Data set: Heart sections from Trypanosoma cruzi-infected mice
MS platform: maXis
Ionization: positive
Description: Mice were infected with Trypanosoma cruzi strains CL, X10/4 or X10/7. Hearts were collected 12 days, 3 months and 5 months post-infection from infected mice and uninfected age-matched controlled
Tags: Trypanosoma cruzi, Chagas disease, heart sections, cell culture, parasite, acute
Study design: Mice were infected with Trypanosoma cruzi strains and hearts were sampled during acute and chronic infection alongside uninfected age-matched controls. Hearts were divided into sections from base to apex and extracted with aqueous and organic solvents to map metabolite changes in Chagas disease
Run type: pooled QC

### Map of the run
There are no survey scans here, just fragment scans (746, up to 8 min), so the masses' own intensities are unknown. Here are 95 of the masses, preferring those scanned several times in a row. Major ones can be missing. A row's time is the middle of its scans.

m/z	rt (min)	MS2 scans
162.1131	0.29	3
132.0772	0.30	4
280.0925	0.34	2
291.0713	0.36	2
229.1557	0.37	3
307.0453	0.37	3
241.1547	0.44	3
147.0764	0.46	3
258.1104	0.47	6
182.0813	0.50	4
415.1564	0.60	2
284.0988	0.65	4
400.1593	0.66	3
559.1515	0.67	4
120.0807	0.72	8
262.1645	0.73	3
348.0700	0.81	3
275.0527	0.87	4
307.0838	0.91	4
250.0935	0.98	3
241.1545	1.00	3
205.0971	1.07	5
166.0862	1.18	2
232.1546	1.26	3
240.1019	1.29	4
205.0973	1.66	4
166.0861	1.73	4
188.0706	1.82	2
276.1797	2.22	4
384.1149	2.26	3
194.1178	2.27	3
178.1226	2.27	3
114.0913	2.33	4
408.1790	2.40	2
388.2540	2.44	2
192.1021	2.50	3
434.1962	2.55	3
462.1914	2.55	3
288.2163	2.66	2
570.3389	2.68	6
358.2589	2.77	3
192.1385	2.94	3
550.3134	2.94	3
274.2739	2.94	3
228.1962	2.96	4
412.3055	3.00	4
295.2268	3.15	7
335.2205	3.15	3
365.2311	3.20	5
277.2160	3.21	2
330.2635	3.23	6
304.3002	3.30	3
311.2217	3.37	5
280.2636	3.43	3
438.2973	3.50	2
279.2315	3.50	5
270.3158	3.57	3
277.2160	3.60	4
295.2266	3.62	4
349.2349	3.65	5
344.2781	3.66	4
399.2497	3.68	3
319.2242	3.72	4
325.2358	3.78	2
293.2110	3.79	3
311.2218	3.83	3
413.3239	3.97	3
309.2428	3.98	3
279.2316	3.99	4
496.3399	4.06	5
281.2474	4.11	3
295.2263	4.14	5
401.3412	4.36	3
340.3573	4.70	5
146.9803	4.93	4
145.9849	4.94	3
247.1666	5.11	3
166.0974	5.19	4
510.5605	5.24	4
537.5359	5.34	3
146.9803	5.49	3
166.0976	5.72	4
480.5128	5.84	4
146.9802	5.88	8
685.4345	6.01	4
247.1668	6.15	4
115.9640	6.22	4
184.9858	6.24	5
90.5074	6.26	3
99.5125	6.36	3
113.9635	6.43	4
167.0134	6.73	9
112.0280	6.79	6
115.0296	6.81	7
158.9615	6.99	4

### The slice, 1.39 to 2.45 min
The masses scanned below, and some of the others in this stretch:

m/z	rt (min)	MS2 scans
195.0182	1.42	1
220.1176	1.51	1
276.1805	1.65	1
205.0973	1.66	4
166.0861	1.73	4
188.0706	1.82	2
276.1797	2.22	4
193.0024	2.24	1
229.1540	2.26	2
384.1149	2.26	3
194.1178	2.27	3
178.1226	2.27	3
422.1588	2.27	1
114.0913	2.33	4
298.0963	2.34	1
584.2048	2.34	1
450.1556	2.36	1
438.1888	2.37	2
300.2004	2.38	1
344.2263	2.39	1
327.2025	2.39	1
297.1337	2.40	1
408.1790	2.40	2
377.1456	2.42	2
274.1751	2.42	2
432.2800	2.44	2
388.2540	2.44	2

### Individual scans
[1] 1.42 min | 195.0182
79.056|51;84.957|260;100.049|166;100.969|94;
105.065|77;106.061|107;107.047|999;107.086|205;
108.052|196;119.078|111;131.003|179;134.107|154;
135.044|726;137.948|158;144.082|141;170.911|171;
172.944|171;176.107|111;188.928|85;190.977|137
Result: Precursor loses CH2O2 + H2O to 131.003. Low-mass fragments fit 100.049 C3H6N3O+. Formula: undetermined. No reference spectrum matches.

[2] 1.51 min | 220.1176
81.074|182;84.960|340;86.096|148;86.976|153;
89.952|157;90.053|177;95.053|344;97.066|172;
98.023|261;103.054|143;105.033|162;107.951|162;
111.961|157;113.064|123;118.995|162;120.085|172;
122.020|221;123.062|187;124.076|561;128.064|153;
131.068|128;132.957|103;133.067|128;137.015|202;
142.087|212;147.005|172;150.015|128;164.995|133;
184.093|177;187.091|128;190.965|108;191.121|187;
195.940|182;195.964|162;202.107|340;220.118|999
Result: The ion is C9H18NO5+. Much of the strong signal is not assigned to this ion.

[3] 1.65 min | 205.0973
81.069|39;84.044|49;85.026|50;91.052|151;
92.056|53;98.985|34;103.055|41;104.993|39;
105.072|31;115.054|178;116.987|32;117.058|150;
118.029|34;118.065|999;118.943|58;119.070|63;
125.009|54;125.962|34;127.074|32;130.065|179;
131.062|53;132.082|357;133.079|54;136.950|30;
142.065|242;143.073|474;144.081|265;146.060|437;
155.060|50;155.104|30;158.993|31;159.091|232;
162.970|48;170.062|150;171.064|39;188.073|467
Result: Tentatively Tryptophan, NC(Cc1c[nH]c2ccccc12)C(=O)O (C11H12N2O2, [M+H]+). Class: Indoles and derivatives.
Fragment ions: 84.044 = C4H6NO+ (C7H7NO lost); 115.054 = C9H7+ (C2H6N2O2 lost); 117.058 = C8H7N+•; 118.065 = C8H8N+ (C3H5NO2 lost); 130.065 = C9H8N+ (C2H5NO2 lost); 132.082 = C9H10N+ (C2H3NO2 lost); 142.065 = C10H8N+ (CH5NO2 lost); 143.073 = C10H9N+•; 144.081 = C10H10N+ (CH3NO2 lost); 146.060 = C9H8NO+ (C2H5NO lost); 155.060 = C10H7N2+; 159.091 = C10H11N2+ (CH2O2 lost)
Possible structures for C11H12N2O2 [M+H]+ (probability): Tryptophan, NC(Cc1c[nH]c2ccccc12)C(=O)O: 0.55; other: 0.45

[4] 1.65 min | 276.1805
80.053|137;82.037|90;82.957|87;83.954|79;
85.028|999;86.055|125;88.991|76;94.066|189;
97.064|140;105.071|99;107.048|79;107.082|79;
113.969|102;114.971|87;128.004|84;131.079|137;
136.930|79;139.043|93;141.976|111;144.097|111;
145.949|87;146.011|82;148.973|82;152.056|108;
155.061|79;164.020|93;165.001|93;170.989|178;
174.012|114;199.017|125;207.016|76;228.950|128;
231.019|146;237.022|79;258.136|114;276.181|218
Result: Best ion formula, uncertain: C13H26NO5+.

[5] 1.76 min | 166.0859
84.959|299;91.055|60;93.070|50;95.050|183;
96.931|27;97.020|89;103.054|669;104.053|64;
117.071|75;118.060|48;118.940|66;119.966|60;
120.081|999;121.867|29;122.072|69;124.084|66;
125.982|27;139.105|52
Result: [M+H]+ of C9H11NO2, probably Phenylalanine, NC(Cc1ccccc1)C(=O)O. This scan alone may not settle the call.
Fragment ions: 91.055 = C7H7+ benzyl/tropylium; 93.070 = C7H9+ (C2H3NO2 lost); 95.050 = C6H7O+ (C3H5NO lost); 103.054 = C8H7+ (CH5NO2 lost); 120.081 = C8H10N+ phenylalanine immonium
Possible structures for C9H11NO2 [M+H]+ (probability): Phenylalanine, NC(Cc1ccccc1)C(=O)O: 0.78; other: 0.22

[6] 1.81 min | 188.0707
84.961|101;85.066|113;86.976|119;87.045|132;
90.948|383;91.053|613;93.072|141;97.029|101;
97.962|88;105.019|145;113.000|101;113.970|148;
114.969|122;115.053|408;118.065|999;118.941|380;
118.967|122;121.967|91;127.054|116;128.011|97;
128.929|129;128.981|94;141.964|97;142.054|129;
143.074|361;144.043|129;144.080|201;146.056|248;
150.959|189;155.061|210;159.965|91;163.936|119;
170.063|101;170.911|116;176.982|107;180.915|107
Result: The ion is C11H10NO2+. Much of the strong signal is not assigned to this ion.

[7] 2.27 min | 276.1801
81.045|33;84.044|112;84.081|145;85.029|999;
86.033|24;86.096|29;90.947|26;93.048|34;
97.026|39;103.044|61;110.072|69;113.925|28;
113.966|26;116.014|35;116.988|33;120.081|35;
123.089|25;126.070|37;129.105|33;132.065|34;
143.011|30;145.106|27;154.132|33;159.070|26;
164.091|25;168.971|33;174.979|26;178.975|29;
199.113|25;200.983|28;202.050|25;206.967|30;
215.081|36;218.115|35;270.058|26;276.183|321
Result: Likely formula C13H25NO5 ([M+H]+, ion C13H26NO5+). This scan alone may not settle the call.
Fragment ions: 84.044 = C4H6NO+ (C9H20O4 lost); 84.081 = C5H10N+ (C8H16O5 lost); 85.029 = C4H5O2+ (C9H21NO3 lost); 276.183 = C13H26NO5+ precursor

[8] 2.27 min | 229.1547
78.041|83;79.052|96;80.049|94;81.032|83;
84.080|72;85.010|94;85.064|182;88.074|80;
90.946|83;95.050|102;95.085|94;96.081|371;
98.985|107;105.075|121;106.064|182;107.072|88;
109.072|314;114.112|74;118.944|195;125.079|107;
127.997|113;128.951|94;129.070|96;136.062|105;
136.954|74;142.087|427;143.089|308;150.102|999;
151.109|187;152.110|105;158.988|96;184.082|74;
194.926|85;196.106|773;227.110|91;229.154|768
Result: The ion is C11H21N2O3+. This scan alone may not settle the call. Much of the strong signal is not assigned to this ion.

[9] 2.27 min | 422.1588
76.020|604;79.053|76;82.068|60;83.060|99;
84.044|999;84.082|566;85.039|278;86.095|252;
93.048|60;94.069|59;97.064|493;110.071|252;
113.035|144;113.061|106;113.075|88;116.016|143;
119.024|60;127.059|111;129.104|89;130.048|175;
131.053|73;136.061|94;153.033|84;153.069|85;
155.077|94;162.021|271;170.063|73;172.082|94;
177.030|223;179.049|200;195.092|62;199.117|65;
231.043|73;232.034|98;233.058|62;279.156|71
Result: Likely formula C16H27N3O8S ([M+H]+, ion C16H28N3O8S+).
Fragment ions: 76.020 = C2H6NS+; 83.060 = C4H7N2+; 84.044 = C4H6NO+; 84.082 = C5H10N+; 85.039 = C3H5N2O+; 86.095 = C5H12N+; 93.048 = C2H9N2S+; 97.064 = C6H9O+; 110.071 = C5H8N3+; 113.035 = C4H5N2O2+; 116.016 = C4H6NOS+; 136.061 = C4H10NO4+; 162.021 = C5H8NO3S+; 170.063 = C8H12NOS+; 177.030 = C8H5N2O3+; 195.092 = C13H11N2+; 232.034 = C10H6N3O4+; 233.058 = C8H13N2O4S+ (C8H15NO4 lost); 279.156 = C11H23N2O6+ (C5H5NO2S lost)

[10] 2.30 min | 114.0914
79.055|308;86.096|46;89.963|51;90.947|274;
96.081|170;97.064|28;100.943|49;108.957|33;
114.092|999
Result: Likely formula C6H11NO ([M+H]+, ion C6H12NO+).
Fragment ions: 79.055 = C6H7+ (H2O + NH3 lost); 86.096 = C5H12N+ (CO lost); 96.081 = C6H10N+ (H2O lost); 97.064 = C6H9O+ (NH3 lost); 114.092 = C6H12NO+ precursor
Possible structures for C6H11NO [M+H]+ (probability): Cyclohexanone oxime, ON=C1CCCCC1: 0.17; other: 0.83

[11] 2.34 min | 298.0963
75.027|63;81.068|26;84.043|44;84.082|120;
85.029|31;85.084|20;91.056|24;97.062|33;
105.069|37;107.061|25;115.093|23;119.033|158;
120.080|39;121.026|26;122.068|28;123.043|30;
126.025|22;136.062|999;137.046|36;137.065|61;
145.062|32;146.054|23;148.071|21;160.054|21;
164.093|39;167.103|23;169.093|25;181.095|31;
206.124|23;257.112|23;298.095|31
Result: Tentatively 5'-methylthioadenosine, CSCC1OC(n2cnc3c(N)ncnc32)C(O)C1O (C11H15N5O3S, [M+H]+).
Fragment ions: 75.027 = C3H7S+; 136.062 = C5H6N5+ (C6H10O3S lost); 298.095 = C11H16N5O3S+ precursor
Possible structures for C11H15N5O3S [M+H]+ (probability): 5'-methylthioadenosine, CSCC1OC(n2cnc3c(N)ncnc32)C(O)C1O: 0.66; other: 0.34

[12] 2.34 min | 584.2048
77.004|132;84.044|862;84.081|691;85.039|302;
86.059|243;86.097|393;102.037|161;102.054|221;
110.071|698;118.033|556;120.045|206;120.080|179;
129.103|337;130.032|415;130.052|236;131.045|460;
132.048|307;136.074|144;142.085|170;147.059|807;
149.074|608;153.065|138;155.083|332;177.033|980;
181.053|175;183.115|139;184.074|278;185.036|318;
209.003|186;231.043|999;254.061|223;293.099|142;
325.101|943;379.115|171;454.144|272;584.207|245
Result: Likely formula C21H37N5O10S2 ([M+H]+, ion C21H38N5O10S2+). This scan alone may not settle the call.
Fragment ions: 84.044 = C4H6NO+; 84.081 = C5H10N+; 85.039 = C3H5N2O+; 86.059 = C4H8NO+; 86.097 = C5H12N+; 102.037 = C4H8NS+; 102.054 = C4H8NO2+; 110.071 = C5H8N3+; 120.045 = C7H6NO+; 120.080 = C8H10N+; 129.103 = C6H13N2O+; 130.032 = C5H8NOS+; 130.052 = C8H6N2+•; 131.045 = C4H7N2O3+; 132.048 = C5H10NOS+; 147.059 = C5H11N2OS+; 149.074 = C5H13N2OS+; 153.065 = C7H9N2O2+; 209.003 = C4H5N2O8+; 584.207 = C21H38N5O10S2+ precursor
Possible structures for C21H37N5O10S2 [M+H]+ (probability): CC(C)(CO)C(O)C(=O)NCCC(=O)NCCSSCC(NC(=O)CCC(N)C(=O)O)C(=O)NCC(=O)O (in silico): 0.14; other: 0.86

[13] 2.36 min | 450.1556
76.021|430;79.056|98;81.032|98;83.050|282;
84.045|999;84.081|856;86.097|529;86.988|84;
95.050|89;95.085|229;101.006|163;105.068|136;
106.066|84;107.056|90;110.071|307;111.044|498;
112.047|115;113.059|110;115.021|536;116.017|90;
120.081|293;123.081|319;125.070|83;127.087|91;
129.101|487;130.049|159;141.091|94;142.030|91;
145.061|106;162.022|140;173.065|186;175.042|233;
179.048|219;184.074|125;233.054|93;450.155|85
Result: Likely formula C17H27N3O9S ([M+H]+, ion C17H28N3O9S+). Class: Carboxylic acids and derivatives.
Fragment ions: 76.021 = C2H6NS+; 83.050 = C5H7O+; 84.045 = C4H6NO+; 84.081 = C5H10N+; 86.097 = C5H12N+; 95.050 = C6H7O+; 95.085 = C7H11+; 101.006 = C4H5OS+; 110.071 = C5H8N3+; 111.044 = C6H7O2+; 113.059 = C6H9O2+; 115.021 = C5H7OS+; 116.017 = C4H6NOS+; 120.081 = C8H10N+; 125.070 = C6H9N2O+; 127.087 = C6H11N2O+; 129.101 = C6H13N2O+; 130.049 = C5H8NO3+; 141.091 = C8H13O2+; 145.061 = C5H9N2O3+; 162.022 = C5H8NO3S+; 175.042 = C7H11O3S+; 233.054 = C11H9N2O4+; 450.155 = C17H28N3O9S+ precursor

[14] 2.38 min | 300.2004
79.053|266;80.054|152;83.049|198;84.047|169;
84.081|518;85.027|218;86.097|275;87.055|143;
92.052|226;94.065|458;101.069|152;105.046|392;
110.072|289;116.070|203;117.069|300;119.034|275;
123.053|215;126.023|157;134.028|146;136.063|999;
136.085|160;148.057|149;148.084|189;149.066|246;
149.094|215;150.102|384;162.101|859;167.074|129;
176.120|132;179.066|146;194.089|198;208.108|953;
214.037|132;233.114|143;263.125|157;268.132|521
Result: Best ion formula, uncertain: C13H26N5O3+. This spectrum alone may not be enough to confirm it.
Fragment ions: 83.049 = C5H7O+; 84.081 = C5H10N+; 86.097 = C5H12N+; 87.055 = C3H7N2O+; 94.065 = C6H8N+; 105.046 = C6H5N2+; 110.072 = C5H8N3+ (C8H18N2O3 lost); 116.070 = C5H10NO2+ (C8H16N4O lost); 117.069 = C9H9+; 119.034 = C5H3N4+; 149.094 = C8H11N3+•; 150.102 = C8H12N3+ (C5H14N2O3 lost); 208.108 = C10H14N3O2+

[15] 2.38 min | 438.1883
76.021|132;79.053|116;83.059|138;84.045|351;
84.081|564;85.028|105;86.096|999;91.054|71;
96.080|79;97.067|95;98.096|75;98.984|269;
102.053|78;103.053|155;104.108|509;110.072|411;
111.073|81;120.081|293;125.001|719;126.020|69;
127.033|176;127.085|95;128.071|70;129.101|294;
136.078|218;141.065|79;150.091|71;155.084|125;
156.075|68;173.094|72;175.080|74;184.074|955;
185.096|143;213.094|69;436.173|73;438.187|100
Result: Tentatively the lipid LPC 10:3;O2 (C18H32NO9P, [M+H]+).
Fragment ions: 79.053 = C6H7+; 84.045 = C4H6NO+; 84.081 = C5H10N+; 85.028 = C4H5O2+; 86.096 = C5H12N+; 91.054 = C7H7+; 96.080 = C6H10N+; 98.096 = C6H12N+; 98.984 = H4O4P+; 104.108 = C5H14NO+; 120.081 = C8H10N+; 128.071 = C6H10NO2+; 150.091 = C9H12NO+; 155.084 = C12H11+; 184.074 = C5H15NO4P+; 185.096 = C13H13O+; 438.187 = C18H33NO9P+ precursor

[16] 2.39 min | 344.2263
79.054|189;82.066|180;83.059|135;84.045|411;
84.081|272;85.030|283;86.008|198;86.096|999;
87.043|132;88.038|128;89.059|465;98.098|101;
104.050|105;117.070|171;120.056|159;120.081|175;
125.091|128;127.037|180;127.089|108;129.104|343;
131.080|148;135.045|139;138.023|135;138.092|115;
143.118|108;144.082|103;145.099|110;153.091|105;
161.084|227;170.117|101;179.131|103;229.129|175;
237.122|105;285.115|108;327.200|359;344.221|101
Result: Best ion formula, uncertain: C14H34NO8+. This scan alone may not settle the call.
Fragment ions: 79.054 = C6H7+; 87.043 = C4H7O2+; 89.059 = C4H9O2+; 117.070 = C9H9+; 120.056 = C8H8O+•; 153.091 = C9H13O2+; 161.084 = C10H11NO+•; 170.117 = C9H16NO2+; 179.131 = C11H17NO+•; 327.200 = C14H31O8+ (NH3 lost)

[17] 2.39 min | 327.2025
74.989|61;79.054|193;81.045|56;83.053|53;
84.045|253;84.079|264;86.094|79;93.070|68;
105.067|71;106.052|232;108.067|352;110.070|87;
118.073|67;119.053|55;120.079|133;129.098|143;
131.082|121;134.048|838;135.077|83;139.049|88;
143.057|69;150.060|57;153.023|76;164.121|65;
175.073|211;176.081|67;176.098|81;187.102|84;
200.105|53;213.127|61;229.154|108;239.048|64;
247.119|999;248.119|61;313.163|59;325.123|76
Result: Low-mass fragments fit 93.070 C7H9+, 84.045 C4H6NO+, 81.045 C4H5N2+, 79.054 C6H7+. Commonly read as 84.045 (glutamate or glutamine fragment), though other structures fit. Formula: undetermined. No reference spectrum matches.

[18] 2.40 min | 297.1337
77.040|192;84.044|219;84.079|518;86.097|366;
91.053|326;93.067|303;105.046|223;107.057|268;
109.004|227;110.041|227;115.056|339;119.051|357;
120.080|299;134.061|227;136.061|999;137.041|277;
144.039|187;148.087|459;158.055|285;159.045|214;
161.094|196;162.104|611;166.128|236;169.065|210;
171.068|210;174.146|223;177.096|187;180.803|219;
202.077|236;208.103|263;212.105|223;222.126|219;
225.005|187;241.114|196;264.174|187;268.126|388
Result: Low-mass fragments fit 120.080 C8H10N+, 86.097 C5H12N+, 84.044 C4H6NO+. Commonly read as 120.080 (phenylalanine immonium), 86.097 (leucine or isoleucine immonium), 84.044 (glutamate or glutamine fragment), though other structures fit. Formula: undetermined. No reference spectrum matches.

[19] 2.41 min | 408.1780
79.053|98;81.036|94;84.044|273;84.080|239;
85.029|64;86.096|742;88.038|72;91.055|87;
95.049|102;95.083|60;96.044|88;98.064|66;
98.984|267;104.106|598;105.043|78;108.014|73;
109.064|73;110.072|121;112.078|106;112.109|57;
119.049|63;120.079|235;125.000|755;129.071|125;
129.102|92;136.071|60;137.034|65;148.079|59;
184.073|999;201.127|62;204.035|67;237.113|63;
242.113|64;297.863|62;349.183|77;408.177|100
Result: Best ion formula, uncertain: C17H31NO8P+.
Fragment ions: 84.044 = C4H6NO+; 84.080 = C5H10N+; 85.029 = C4H5O2+; 86.096 = C5H12N+; 91.055 = C7H7+; 95.049 = C6H7O+; 96.044 = C5H6NO+; 98.984 = H4O4P+; 104.106 = C5H14NO+; 109.064 = C7H9O+; 119.049 = C8H7O+; 125.000 = C2H6O4P+; 184.073 = C5H15NO4P+; 201.127 = C14H17O+; 237.113 = C13H17O4+; 242.113 = C8H21NO5P+ (C9H10O3 lost); 408.177 = C17H31NO8P+ precursor

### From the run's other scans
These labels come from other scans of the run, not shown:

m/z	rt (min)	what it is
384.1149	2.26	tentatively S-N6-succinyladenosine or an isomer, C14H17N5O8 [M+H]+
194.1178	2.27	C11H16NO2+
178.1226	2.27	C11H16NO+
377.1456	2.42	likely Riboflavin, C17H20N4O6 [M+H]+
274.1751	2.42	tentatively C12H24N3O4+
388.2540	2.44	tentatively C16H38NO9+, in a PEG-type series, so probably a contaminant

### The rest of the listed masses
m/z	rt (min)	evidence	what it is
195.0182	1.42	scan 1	unknown
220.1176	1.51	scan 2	probably C9H18NO5+ (the spectrum may be mixed)
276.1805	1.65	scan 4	tentatively C13H26NO5+
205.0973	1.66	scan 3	tentatively Tryptophan, C11H12N2O2 [M+H]+
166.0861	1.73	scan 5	likely Phenylalanine, C9H11NO2 [M+H]+
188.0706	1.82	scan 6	probably C11H10NO2+ (the spectrum may be mixed)
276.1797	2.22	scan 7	probably C13H25NO5 [M+H]+
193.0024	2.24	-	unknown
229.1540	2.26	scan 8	probably C11H21N2O3+ (the spectrum may be mixed)
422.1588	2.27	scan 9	probably C16H27N3O8S [M+H]+
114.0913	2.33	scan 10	probably C6H11NO [M+H]+
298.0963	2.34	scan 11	tentatively 5'-methylthioadenosine, C11H15N5O3S [M+H]+
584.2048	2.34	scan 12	probably C21H37N5O10S2 [M+H]+
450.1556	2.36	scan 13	probably C17H27N3O9S [M+H]+
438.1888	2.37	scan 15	tentatively LPC 10:3;O2, C18H32NO9P [M+H]+
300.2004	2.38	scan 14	tentatively C13H26N5O3+
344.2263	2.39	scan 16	tentatively C14H34NO8+, in a PEG-type series, so probably a contaminant
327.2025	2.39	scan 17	unknown
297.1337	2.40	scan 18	unknown
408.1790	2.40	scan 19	tentatively C17H31NO8P+
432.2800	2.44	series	likely a PEG-type polymer or detergent, one of a series with steps of C2H4O